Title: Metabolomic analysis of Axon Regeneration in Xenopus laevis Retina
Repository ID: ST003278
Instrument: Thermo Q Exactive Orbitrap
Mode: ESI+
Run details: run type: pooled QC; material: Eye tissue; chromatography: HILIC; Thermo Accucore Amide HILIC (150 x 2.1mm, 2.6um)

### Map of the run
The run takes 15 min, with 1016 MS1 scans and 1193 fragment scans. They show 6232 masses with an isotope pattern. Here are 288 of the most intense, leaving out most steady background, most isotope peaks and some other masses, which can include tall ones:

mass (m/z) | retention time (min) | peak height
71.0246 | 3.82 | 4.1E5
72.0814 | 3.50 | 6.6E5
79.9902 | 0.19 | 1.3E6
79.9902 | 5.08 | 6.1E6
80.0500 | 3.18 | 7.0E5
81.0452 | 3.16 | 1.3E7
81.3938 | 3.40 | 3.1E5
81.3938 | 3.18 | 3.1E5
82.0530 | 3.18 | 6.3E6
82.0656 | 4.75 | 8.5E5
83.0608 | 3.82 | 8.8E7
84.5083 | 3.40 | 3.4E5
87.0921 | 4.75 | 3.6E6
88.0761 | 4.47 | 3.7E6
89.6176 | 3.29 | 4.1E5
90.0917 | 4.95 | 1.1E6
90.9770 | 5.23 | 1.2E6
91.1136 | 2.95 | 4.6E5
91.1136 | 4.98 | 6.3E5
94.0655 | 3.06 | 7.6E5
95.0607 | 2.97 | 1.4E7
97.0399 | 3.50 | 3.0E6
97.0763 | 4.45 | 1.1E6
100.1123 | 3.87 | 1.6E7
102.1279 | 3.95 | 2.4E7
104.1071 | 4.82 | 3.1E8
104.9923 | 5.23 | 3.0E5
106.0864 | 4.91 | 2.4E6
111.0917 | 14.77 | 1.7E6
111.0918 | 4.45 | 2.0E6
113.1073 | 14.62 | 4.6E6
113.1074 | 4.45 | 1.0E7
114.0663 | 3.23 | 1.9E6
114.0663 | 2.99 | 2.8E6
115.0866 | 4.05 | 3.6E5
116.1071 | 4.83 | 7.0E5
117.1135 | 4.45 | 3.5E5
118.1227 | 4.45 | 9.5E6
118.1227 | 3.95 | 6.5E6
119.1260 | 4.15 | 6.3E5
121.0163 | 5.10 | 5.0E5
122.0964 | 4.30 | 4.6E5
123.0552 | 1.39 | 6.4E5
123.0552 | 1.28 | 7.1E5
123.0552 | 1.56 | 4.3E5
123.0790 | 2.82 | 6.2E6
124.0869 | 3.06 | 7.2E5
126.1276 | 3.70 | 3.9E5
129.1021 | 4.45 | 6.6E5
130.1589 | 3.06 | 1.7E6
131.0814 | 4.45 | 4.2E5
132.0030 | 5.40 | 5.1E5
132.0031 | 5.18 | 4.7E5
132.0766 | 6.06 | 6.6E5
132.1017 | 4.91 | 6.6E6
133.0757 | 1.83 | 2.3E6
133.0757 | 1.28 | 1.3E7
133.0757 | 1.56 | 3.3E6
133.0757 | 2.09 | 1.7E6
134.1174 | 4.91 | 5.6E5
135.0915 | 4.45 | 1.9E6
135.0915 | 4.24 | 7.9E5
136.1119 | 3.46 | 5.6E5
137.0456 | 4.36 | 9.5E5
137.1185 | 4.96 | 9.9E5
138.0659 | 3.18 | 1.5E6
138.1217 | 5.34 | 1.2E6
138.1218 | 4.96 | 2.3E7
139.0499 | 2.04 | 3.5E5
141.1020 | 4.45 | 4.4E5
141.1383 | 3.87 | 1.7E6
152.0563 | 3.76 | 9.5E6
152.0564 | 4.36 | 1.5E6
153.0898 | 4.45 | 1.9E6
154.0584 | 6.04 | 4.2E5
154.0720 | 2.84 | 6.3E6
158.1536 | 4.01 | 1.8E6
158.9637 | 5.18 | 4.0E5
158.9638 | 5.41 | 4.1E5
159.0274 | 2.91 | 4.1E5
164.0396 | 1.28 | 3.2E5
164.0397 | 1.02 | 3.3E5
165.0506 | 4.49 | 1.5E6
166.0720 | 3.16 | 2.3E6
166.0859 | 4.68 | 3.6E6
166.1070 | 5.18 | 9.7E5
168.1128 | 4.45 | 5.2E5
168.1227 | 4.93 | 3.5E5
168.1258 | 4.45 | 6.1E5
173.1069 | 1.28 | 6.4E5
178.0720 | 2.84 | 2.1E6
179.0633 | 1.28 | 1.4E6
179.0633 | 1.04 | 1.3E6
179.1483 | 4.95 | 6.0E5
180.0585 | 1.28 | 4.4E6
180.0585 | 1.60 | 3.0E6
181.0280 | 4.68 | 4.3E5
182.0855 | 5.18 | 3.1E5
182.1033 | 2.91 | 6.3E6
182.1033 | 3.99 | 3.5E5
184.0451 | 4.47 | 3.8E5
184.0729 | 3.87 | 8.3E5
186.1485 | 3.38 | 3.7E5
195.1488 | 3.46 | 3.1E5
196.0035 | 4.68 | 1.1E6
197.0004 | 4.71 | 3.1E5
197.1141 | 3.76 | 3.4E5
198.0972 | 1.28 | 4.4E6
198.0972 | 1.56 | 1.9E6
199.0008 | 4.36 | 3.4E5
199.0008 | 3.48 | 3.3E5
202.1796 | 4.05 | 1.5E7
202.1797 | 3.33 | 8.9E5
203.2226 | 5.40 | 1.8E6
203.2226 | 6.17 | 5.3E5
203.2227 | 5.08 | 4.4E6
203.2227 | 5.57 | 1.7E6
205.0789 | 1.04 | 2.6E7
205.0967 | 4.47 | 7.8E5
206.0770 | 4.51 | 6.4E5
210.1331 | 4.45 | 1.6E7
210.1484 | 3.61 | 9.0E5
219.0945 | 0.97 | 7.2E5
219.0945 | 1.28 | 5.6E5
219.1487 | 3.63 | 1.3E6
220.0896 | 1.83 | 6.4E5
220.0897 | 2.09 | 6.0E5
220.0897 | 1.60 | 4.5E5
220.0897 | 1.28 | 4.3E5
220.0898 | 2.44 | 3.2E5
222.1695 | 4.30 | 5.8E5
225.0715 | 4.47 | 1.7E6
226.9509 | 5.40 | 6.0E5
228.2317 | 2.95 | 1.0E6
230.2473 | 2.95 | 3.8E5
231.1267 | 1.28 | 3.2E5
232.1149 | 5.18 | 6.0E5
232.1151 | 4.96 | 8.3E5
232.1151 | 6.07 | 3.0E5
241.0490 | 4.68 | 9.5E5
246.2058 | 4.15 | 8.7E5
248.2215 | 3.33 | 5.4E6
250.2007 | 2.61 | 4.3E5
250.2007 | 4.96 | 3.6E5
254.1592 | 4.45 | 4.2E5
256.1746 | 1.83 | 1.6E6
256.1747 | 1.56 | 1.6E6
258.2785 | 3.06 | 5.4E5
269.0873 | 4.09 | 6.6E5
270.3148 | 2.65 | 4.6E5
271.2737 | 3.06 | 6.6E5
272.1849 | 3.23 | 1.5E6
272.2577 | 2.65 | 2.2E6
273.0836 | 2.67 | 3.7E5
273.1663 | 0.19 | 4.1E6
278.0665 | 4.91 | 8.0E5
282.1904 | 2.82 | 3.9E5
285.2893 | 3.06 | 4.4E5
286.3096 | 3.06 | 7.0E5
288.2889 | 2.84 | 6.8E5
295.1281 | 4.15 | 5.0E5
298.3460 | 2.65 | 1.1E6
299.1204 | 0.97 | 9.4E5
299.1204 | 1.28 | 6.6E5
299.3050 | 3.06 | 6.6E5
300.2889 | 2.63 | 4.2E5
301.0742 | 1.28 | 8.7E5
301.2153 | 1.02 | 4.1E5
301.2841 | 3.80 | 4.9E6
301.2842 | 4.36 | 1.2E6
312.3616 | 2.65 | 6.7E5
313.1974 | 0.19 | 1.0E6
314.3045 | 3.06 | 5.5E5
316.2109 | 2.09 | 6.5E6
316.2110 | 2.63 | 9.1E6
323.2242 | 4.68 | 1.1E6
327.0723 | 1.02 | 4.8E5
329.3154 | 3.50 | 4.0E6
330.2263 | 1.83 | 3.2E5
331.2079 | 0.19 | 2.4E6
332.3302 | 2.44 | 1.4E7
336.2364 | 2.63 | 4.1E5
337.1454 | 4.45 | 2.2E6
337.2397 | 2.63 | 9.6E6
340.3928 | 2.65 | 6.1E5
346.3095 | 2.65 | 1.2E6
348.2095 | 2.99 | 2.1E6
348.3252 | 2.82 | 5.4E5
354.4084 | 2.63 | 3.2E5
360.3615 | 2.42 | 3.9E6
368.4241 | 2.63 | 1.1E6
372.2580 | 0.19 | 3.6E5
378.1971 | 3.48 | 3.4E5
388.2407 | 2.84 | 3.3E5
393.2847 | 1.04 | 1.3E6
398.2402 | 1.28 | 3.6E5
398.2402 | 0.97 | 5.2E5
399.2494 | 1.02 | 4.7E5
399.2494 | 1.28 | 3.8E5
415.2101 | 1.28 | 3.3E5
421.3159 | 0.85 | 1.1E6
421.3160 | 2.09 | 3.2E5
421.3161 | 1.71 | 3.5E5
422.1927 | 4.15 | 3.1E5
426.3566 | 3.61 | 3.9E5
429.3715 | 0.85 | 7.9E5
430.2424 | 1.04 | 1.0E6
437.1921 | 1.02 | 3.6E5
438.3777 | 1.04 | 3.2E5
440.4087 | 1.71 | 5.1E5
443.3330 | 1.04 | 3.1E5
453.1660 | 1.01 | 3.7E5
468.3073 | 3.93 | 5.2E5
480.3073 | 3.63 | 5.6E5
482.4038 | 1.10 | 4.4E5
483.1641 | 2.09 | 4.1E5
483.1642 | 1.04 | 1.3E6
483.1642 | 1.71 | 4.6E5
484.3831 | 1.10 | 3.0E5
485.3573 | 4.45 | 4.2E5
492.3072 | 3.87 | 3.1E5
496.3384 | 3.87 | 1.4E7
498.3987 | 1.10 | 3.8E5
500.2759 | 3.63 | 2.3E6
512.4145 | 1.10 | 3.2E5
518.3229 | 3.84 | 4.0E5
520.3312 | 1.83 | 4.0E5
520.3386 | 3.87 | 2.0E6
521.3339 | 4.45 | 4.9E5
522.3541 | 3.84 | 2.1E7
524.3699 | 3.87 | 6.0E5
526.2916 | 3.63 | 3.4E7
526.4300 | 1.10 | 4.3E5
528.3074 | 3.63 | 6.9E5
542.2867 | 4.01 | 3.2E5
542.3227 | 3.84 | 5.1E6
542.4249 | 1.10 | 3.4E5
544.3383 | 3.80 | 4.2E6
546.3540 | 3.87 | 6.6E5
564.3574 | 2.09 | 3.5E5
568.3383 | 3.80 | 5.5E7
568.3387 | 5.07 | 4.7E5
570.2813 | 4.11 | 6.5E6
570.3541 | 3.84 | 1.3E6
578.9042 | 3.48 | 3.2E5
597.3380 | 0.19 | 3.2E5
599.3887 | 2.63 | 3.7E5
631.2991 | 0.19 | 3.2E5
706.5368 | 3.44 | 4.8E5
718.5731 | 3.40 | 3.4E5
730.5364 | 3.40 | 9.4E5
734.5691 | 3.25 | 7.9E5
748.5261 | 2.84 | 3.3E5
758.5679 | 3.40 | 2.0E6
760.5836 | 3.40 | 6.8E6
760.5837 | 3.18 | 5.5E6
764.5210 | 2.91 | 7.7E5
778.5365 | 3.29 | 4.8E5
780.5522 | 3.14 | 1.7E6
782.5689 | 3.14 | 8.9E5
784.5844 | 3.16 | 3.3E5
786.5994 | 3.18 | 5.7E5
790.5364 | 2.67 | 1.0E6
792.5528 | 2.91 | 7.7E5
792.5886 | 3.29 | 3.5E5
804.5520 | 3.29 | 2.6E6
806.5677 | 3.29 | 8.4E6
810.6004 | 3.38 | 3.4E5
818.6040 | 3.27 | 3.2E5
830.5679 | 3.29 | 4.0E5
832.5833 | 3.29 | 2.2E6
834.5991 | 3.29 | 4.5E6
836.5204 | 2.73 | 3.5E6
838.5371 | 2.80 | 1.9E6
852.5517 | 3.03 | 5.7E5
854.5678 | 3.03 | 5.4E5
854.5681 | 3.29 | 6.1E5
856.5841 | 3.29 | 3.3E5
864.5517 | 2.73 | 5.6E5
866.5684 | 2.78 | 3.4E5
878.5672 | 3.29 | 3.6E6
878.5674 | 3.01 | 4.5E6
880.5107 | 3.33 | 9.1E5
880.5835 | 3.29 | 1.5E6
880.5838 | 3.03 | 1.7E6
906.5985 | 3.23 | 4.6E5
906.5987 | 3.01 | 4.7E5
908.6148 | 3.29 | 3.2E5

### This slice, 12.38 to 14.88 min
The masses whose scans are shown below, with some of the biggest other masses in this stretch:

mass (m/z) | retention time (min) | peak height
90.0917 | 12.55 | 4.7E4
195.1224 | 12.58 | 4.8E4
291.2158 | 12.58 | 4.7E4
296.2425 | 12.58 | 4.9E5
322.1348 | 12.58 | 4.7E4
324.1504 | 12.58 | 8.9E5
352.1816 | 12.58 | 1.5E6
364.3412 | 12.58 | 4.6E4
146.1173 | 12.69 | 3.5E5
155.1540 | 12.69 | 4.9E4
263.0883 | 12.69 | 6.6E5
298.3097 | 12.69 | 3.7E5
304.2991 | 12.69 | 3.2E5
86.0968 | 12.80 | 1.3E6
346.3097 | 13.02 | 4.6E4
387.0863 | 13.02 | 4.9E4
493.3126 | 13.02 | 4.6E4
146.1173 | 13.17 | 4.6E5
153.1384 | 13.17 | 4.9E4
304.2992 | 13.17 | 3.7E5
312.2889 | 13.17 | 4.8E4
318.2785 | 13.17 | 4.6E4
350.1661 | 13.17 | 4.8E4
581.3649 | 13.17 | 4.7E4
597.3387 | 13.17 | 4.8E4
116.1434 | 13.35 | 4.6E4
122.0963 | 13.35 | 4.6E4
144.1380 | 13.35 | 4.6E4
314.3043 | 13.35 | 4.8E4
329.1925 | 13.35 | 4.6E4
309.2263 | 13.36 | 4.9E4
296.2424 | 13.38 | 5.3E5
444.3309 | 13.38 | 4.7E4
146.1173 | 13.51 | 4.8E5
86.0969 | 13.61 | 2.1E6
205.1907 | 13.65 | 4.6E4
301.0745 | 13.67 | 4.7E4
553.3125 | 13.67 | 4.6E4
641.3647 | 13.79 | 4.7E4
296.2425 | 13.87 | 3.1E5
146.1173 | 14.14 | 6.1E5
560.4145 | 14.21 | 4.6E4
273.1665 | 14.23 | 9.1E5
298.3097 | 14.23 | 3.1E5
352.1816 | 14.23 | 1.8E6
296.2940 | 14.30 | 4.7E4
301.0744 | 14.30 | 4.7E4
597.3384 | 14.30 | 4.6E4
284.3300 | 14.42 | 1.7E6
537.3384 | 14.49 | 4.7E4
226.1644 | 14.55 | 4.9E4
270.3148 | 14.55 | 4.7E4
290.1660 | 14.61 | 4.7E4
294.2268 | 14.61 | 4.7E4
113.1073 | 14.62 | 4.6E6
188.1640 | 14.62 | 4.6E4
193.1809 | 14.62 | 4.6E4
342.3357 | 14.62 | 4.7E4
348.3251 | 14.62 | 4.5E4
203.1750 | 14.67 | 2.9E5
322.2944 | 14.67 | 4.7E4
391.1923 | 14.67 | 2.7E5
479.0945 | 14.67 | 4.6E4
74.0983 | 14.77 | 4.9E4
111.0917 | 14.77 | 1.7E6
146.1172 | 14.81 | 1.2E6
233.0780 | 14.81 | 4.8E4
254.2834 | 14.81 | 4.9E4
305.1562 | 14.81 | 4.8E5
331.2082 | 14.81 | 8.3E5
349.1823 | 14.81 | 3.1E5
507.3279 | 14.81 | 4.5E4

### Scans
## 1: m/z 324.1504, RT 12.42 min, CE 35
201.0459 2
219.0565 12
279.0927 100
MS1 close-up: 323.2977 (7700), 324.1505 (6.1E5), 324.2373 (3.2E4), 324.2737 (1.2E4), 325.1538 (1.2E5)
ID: Ion formula probably C20H23NOP+.

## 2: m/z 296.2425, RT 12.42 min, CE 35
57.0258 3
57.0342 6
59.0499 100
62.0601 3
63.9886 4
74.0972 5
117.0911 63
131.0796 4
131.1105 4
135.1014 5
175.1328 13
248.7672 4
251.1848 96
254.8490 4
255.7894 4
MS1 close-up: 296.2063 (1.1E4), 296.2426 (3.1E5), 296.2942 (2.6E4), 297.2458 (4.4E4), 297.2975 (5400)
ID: Ion formula probably C14H34NO5+. Estimated probability 0.71.
Candidates for C14H30O5 [M+NH4]+, with the chance of each:
- 27% CCOCC(C)OCC(C)OCC(C)OCC(C)O
- 8% 2-[2-[2-(2-ethoxypropoxy)propoxy]propoxy]propan-1-ol, CCOC(C)COC(C)COC(C)COC(C)CO
- 3% CCOCCCOCCCOCCCOCCCO (in silico)
- 62% none of these
Peaks:
- 251.1848: C12H27O5+ loss of C2H7N
- 135.1014: C6H15O3+
- 117.0911: C6H13O2+
- 59.0499: C3H7O+
- 57.0342: C3H5O+

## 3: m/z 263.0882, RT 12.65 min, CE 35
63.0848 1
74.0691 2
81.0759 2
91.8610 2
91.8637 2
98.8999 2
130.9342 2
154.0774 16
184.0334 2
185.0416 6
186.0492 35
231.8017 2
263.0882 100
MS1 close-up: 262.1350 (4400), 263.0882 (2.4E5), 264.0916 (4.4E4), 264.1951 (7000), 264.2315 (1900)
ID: [M]+ of C18H15S; a weak lead is triphenylsulfonium, c1ccc([S+](c2ccccc2)c2ccccc2)cc1 or something close to it. Estimated probability 0.52.
Candidates for C18H15S [M]+, with the chance of each:
- 41% triphenylsulfonium, c1ccc([S+](c2ccccc2)c2ccccc2)cc1
- 59% none of these
Peaks:
- 263.0882: precursor
- 186.0492: C12H10S+•
- 185.0416: C12H9S+ loss of C6H6
- 154.0774: C12H10+•

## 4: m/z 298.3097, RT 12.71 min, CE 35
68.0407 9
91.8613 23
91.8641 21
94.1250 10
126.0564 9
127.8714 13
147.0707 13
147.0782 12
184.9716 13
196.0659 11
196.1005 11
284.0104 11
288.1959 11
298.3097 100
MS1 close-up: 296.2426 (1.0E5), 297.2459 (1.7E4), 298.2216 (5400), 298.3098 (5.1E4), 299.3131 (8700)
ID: Ion formula probably C19H40NO+. This scan alone may not settle the call. Much of the strong signal is not assigned to this ion.

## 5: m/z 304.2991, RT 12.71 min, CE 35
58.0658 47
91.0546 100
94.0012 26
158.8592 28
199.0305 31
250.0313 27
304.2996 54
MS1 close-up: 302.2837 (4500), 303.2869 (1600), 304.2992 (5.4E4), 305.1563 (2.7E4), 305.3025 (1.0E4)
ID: Composition C21H38N+; not identified further. Estimated probability 0.96. Class: Benzene and substituted derivatives.
Peaks:
- 304.2996: precursor
- 91.0546: C7H7+
- 58.0658: C3H8N+

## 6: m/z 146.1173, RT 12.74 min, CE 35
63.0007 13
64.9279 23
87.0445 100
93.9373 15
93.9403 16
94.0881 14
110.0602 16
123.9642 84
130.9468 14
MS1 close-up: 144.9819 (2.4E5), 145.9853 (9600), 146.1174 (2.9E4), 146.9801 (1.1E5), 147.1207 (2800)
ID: Composition C7H16NO2+; not identified further. Much of the strong signal is not assigned to this ion.

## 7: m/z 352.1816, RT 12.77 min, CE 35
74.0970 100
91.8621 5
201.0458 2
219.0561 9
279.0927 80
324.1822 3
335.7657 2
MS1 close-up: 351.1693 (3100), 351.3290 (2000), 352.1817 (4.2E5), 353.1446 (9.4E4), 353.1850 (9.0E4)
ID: Tentative formulas, best first: C21H23FN3O+, score 0.55. If right, neutral C21H22FN3O, [M+H]+. Assuming C21H23FN3O+: fragment formulas: 279.0927 C17H12FN2O+, 74.0970 C4H12N+.

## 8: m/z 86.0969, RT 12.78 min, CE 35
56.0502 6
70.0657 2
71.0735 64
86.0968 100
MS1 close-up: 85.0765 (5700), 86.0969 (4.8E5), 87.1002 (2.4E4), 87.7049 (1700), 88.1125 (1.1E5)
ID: Ion formula probably C5H12N+. Estimated probability 0.84.
Candidates, with the chance of each:
- 17% n,n,n-trimethylethenaminium, C=C[N+](C)(C)C as [M]+
- 7% diethyl(methanidylidene)azanium, [CH-]=[N+](CC)CC as [M+H]+
- 3% N-ethenyl-N-methylethanamine, C=CN(C)CC as [M+H]+
- 73% none of these
Peaks:
- 86.0968: precursor
- 56.0502: C3H6N+ loss of C2H6

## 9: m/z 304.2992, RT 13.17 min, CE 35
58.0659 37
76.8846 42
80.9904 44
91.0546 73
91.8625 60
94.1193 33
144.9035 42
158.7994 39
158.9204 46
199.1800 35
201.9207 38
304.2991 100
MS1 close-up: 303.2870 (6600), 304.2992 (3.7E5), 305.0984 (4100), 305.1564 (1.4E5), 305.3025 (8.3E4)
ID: Ion formula probably C21H38N+. Much of the strong signal is not assigned to this ion.

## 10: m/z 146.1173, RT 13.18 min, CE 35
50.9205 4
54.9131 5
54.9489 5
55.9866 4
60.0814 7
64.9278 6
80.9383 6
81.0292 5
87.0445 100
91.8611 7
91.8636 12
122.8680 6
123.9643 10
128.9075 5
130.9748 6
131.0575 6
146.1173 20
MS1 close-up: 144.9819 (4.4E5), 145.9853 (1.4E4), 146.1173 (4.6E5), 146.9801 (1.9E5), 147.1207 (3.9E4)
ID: Tentatively Acetylcholine, CC(=O)OCC[N+](C)(C)C (C7H16NO2, [M]+). The call may need more than this one scan. Estimated probability 0.55.
Candidates for C7H16NO2 [M]+, with the chance of each:
- 55% Acetylcholine, CC(=O)OCC[N+](C)(C)C
- 45% none of these
Peaks:
- 146.1173: precursor
- 87.0445: C4H7O2+ loss of C3H9N
- 60.0814: C3H10N+ loss of C4H6O2

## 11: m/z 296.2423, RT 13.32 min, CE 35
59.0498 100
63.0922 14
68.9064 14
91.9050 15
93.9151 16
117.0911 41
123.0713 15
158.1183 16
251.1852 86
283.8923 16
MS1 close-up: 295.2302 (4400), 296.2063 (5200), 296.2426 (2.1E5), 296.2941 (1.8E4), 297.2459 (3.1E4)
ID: Ion formula probably C14H34NO5+. This scan alone may not settle the call. Estimated probability 0.70.
Candidates for C14H30O5 [M+NH4]+, with the chance of each:
- 17% CCOCC(C)OCC(C)OCC(C)OCC(C)O
- 5% 2-[2-[2-(2-ethoxypropoxy)propoxy]propoxy]propan-1-ol, CCOC(C)COC(C)COC(C)COC(C)CO
- 78% none of these
Peaks:
- 251.1852: C12H27O5+ loss of C2H7N
- 158.1183: C8H16NO2+
- 117.0911: C6H13O2+
- 59.0498: C3H7O+

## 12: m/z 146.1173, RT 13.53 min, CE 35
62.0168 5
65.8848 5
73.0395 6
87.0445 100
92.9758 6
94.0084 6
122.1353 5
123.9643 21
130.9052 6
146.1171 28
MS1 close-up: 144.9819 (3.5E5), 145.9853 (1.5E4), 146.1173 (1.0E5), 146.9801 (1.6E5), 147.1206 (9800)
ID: Composition C7H16NO2+; not identified further. Estimated probability 0.97.
Peaks:
- 146.1171: precursor
- 87.0445: C4H7O2+ loss of C3H9N

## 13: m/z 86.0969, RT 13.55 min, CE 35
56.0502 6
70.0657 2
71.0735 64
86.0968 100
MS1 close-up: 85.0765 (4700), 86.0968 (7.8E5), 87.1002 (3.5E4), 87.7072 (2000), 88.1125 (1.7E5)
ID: Ion formula probably C5H12N+. Estimated probability 0.84.
Candidates, with the chance of each:
- 17% n,n,n-trimethylethenaminium, C=C[N+](C)(C)C as [M]+
- 7% diethyl(methanidylidene)azanium, [CH-]=[N+](CC)CC as [M+H]+
- 3% N-ethenyl-N-methylethanamine, C=CN(C)CC as [M+H]+
- 73% none of these
Peaks:
- 86.0968: precursor
- 56.0502: C3H6N+ loss of C2H6

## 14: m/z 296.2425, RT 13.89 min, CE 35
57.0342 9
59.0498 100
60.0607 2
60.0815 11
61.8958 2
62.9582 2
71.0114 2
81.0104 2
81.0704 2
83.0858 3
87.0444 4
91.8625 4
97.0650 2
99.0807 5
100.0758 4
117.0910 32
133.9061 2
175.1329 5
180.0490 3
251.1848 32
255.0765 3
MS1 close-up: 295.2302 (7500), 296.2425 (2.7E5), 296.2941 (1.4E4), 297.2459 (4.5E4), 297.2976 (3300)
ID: Ion formula probably C14H34NO5+. Estimated probability 0.71.
Candidates for C14H30O5 [M+NH4]+, with the chance of each:
- 27% CCOCC(C)OCC(C)OCC(C)OCC(C)O
- 8% 2-[2-[2-(2-ethoxypropoxy)propoxy]propoxy]propan-1-ol, CCOC(C)COC(C)COC(C)COC(C)CO
- 3% CCOCCCOCCCOCCCOCCCO (in silico)
- 62% none of these
Peaks:
- 251.1848: C12H27O5+ loss of C2H7N
- 117.0910: C6H13O2+
- 99.0807: C6H11O+
- 87.0444: C4H7O2+
- 59.0498: C3H7O+
- 57.0342: C3H5O+

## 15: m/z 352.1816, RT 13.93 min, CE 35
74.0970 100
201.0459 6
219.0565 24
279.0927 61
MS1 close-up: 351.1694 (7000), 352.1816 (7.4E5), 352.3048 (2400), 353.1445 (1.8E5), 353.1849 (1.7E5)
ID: Tentative formulas, best first: C21H23FN3O+, score 0.70. If right, neutral C21H22FN3O, [M+H]+. Assuming C21H23FN3O+: fragment formulas: 279.0927 C17H12FN2O+, 201.0459 C11H6FN2O+, 74.0970 C4H12N+.

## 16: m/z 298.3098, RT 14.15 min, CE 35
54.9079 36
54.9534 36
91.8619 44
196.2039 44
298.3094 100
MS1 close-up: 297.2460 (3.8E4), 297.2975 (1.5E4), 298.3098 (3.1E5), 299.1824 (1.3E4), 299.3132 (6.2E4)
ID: Ion formula probably C19H40NO+. This scan alone may not settle the call. Much of the strong signal is not assigned to this ion.

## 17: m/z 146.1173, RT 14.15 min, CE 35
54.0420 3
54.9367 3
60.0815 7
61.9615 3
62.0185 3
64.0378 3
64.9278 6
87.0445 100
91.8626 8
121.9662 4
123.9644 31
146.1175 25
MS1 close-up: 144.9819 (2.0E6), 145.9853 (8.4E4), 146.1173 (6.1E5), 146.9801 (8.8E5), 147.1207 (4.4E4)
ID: Ion formula probably C7H16NO2+. This scan alone may not settle the call. Estimated probability 0.88.
Peaks:
- 146.1175: precursor
- 87.0445: C4H7O2+ loss of C3H9N
- 60.0815: C3H10N+ loss of C4H6O2

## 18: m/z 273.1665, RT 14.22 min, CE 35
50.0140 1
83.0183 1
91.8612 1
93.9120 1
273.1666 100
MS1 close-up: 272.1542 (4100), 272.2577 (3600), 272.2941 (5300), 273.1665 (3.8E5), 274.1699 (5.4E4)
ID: Composition C12H26NaO5+; not identified further. Another ion of the same compound would help confirm this.

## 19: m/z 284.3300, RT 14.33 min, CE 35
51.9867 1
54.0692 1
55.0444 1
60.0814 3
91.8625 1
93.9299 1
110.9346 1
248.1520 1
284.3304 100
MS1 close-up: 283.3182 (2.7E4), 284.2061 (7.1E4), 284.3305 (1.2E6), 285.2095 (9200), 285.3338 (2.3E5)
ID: Composition C19H42N+; not identified further. This scan alone may not settle the call.

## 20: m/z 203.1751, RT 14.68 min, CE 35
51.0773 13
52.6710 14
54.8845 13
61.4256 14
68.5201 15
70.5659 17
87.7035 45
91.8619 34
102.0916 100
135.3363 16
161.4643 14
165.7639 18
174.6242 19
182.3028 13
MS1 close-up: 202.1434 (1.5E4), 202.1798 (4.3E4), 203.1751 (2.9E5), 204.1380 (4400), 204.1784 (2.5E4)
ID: Ion formula probably C10H23N2O2+. Much of the strong signal is not assigned to this ion.

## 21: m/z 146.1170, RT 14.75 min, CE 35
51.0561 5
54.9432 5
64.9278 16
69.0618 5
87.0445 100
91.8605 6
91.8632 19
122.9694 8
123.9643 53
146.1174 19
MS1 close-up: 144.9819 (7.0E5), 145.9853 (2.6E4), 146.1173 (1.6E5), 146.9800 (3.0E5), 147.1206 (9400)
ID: Tentatively Acetylcholine, CC(=O)OCC[N+](C)(C)C (C7H16NO2, [M]+). Estimated probability 0.68.
Candidates for C7H16NO2 [M]+, with the chance of each:
- 68% Acetylcholine, CC(=O)OCC[N+](C)(C)C
- 32% none of these
Peaks:
- 146.1174: precursor
- 87.0445: C4H7O2+ loss of C3H9N

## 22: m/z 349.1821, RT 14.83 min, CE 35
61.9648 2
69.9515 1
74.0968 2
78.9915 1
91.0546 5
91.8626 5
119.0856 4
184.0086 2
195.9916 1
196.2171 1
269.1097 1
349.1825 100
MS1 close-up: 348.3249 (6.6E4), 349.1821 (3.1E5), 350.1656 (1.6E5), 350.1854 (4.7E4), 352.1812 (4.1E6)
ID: Fragments with one fitting formula: 119.0856 C9H11+, 91.0546 C7H7+, 74.0968 C4H12N+.

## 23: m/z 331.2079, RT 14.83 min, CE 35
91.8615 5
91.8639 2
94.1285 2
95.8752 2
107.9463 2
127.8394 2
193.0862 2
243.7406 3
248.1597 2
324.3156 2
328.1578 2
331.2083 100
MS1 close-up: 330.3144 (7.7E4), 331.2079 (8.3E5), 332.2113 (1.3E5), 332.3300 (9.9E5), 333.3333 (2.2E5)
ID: Ion formula probably C15H32NaO6+. Another ion of the same compound would help confirm this.

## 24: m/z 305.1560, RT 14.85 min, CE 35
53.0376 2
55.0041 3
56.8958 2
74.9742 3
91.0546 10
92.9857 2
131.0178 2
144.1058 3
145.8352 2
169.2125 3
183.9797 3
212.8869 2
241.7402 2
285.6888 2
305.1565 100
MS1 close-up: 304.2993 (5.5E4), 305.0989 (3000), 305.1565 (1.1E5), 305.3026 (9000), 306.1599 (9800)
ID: Ion formula probably C12H26NaO7+. Another ion of the same compound would help confirm this.

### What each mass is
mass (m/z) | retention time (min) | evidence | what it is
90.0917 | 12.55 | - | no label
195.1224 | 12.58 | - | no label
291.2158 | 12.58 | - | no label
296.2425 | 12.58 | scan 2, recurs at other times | tentatively C14H34NO5+ (perhaps background, or a peak's tail)
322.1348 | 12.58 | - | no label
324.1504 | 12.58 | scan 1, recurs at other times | tentatively C20H23NOP+ (perhaps background, or a peak's tail)
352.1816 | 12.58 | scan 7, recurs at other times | no label (perhaps background, or a peak's tail)
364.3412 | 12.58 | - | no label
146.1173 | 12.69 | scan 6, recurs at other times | probably C7H16NO2+ (the spectrum may be mixed) (perhaps background, or a peak's tail)
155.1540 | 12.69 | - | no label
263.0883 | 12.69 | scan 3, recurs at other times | tentatively triphenylsulfonium or an isomer, C18H15S [M]+ (perhaps background, or a peak's tail)
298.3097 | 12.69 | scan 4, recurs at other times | tentatively C19H40NO+ (the spectrum may be mixed) (perhaps background, or a peak's tail)
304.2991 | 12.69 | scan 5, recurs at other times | C21H38N+ (perhaps background, or a peak's tail)
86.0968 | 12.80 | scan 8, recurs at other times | tentatively C5H12N+ (perhaps background, or a peak's tail)
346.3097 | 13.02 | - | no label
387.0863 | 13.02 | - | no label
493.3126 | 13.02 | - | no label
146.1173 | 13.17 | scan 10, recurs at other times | tentatively Acetylcholine, C7H16NO2 [M]+ (perhaps background, or a peak's tail)
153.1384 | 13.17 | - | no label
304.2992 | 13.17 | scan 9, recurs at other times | tentatively C21H38N+ (the spectrum may be mixed) (perhaps background, or a peak's tail)
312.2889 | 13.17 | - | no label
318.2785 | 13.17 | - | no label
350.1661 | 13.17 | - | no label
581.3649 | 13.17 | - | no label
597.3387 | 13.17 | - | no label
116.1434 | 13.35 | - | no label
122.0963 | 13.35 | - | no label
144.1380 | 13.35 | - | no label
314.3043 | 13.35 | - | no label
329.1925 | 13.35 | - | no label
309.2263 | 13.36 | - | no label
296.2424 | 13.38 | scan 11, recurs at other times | tentatively C14H34NO5+ (perhaps background, or a peak's tail)
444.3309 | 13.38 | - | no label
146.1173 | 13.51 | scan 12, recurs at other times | C7H16NO2+ (perhaps background, or a peak's tail)
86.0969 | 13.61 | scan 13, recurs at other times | tentatively C5H12N+ (perhaps background, or a peak's tail)
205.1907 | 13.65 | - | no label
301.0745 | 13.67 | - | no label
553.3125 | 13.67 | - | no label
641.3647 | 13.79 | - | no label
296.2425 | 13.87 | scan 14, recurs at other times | tentatively C14H34NO5+ (perhaps background, or a peak's tail)
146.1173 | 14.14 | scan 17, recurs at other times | tentatively C7H16NO2+ (perhaps background, or a peak's tail)
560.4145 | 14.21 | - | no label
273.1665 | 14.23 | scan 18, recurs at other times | probably C12H26NaO5+ (perhaps background, or a peak's tail)
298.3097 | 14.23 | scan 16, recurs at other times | tentatively C19H40NO+ (the spectrum may be mixed) (perhaps background, or a peak's tail)
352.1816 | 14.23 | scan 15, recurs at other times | no label (perhaps background, or a peak's tail)
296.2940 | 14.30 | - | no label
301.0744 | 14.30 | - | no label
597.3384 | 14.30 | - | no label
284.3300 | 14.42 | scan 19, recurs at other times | probably C19H42N+ (perhaps background, or a peak's tail)
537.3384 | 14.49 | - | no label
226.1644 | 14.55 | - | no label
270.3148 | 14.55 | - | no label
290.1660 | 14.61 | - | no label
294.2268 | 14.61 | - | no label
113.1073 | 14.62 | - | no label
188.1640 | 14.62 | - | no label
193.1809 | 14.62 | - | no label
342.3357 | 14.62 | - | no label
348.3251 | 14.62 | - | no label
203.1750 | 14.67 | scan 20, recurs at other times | tentatively C10H23N2O2+ (the spectrum may be mixed) (perhaps background, or a peak's tail)
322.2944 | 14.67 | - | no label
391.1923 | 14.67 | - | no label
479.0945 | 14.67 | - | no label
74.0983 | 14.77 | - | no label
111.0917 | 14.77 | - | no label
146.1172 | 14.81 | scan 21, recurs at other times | tentatively Acetylcholine, C7H16NO2 [M]+ (perhaps background, or a peak's tail)
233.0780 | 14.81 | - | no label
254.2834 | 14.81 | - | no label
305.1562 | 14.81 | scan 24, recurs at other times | tentatively C12H26NaO7+ (perhaps background, or a peak's tail)
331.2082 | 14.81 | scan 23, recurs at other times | tentatively C15H32NaO6+ (perhaps background, or a peak's tail)
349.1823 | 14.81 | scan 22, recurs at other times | no label (perhaps background, or a peak's tail)
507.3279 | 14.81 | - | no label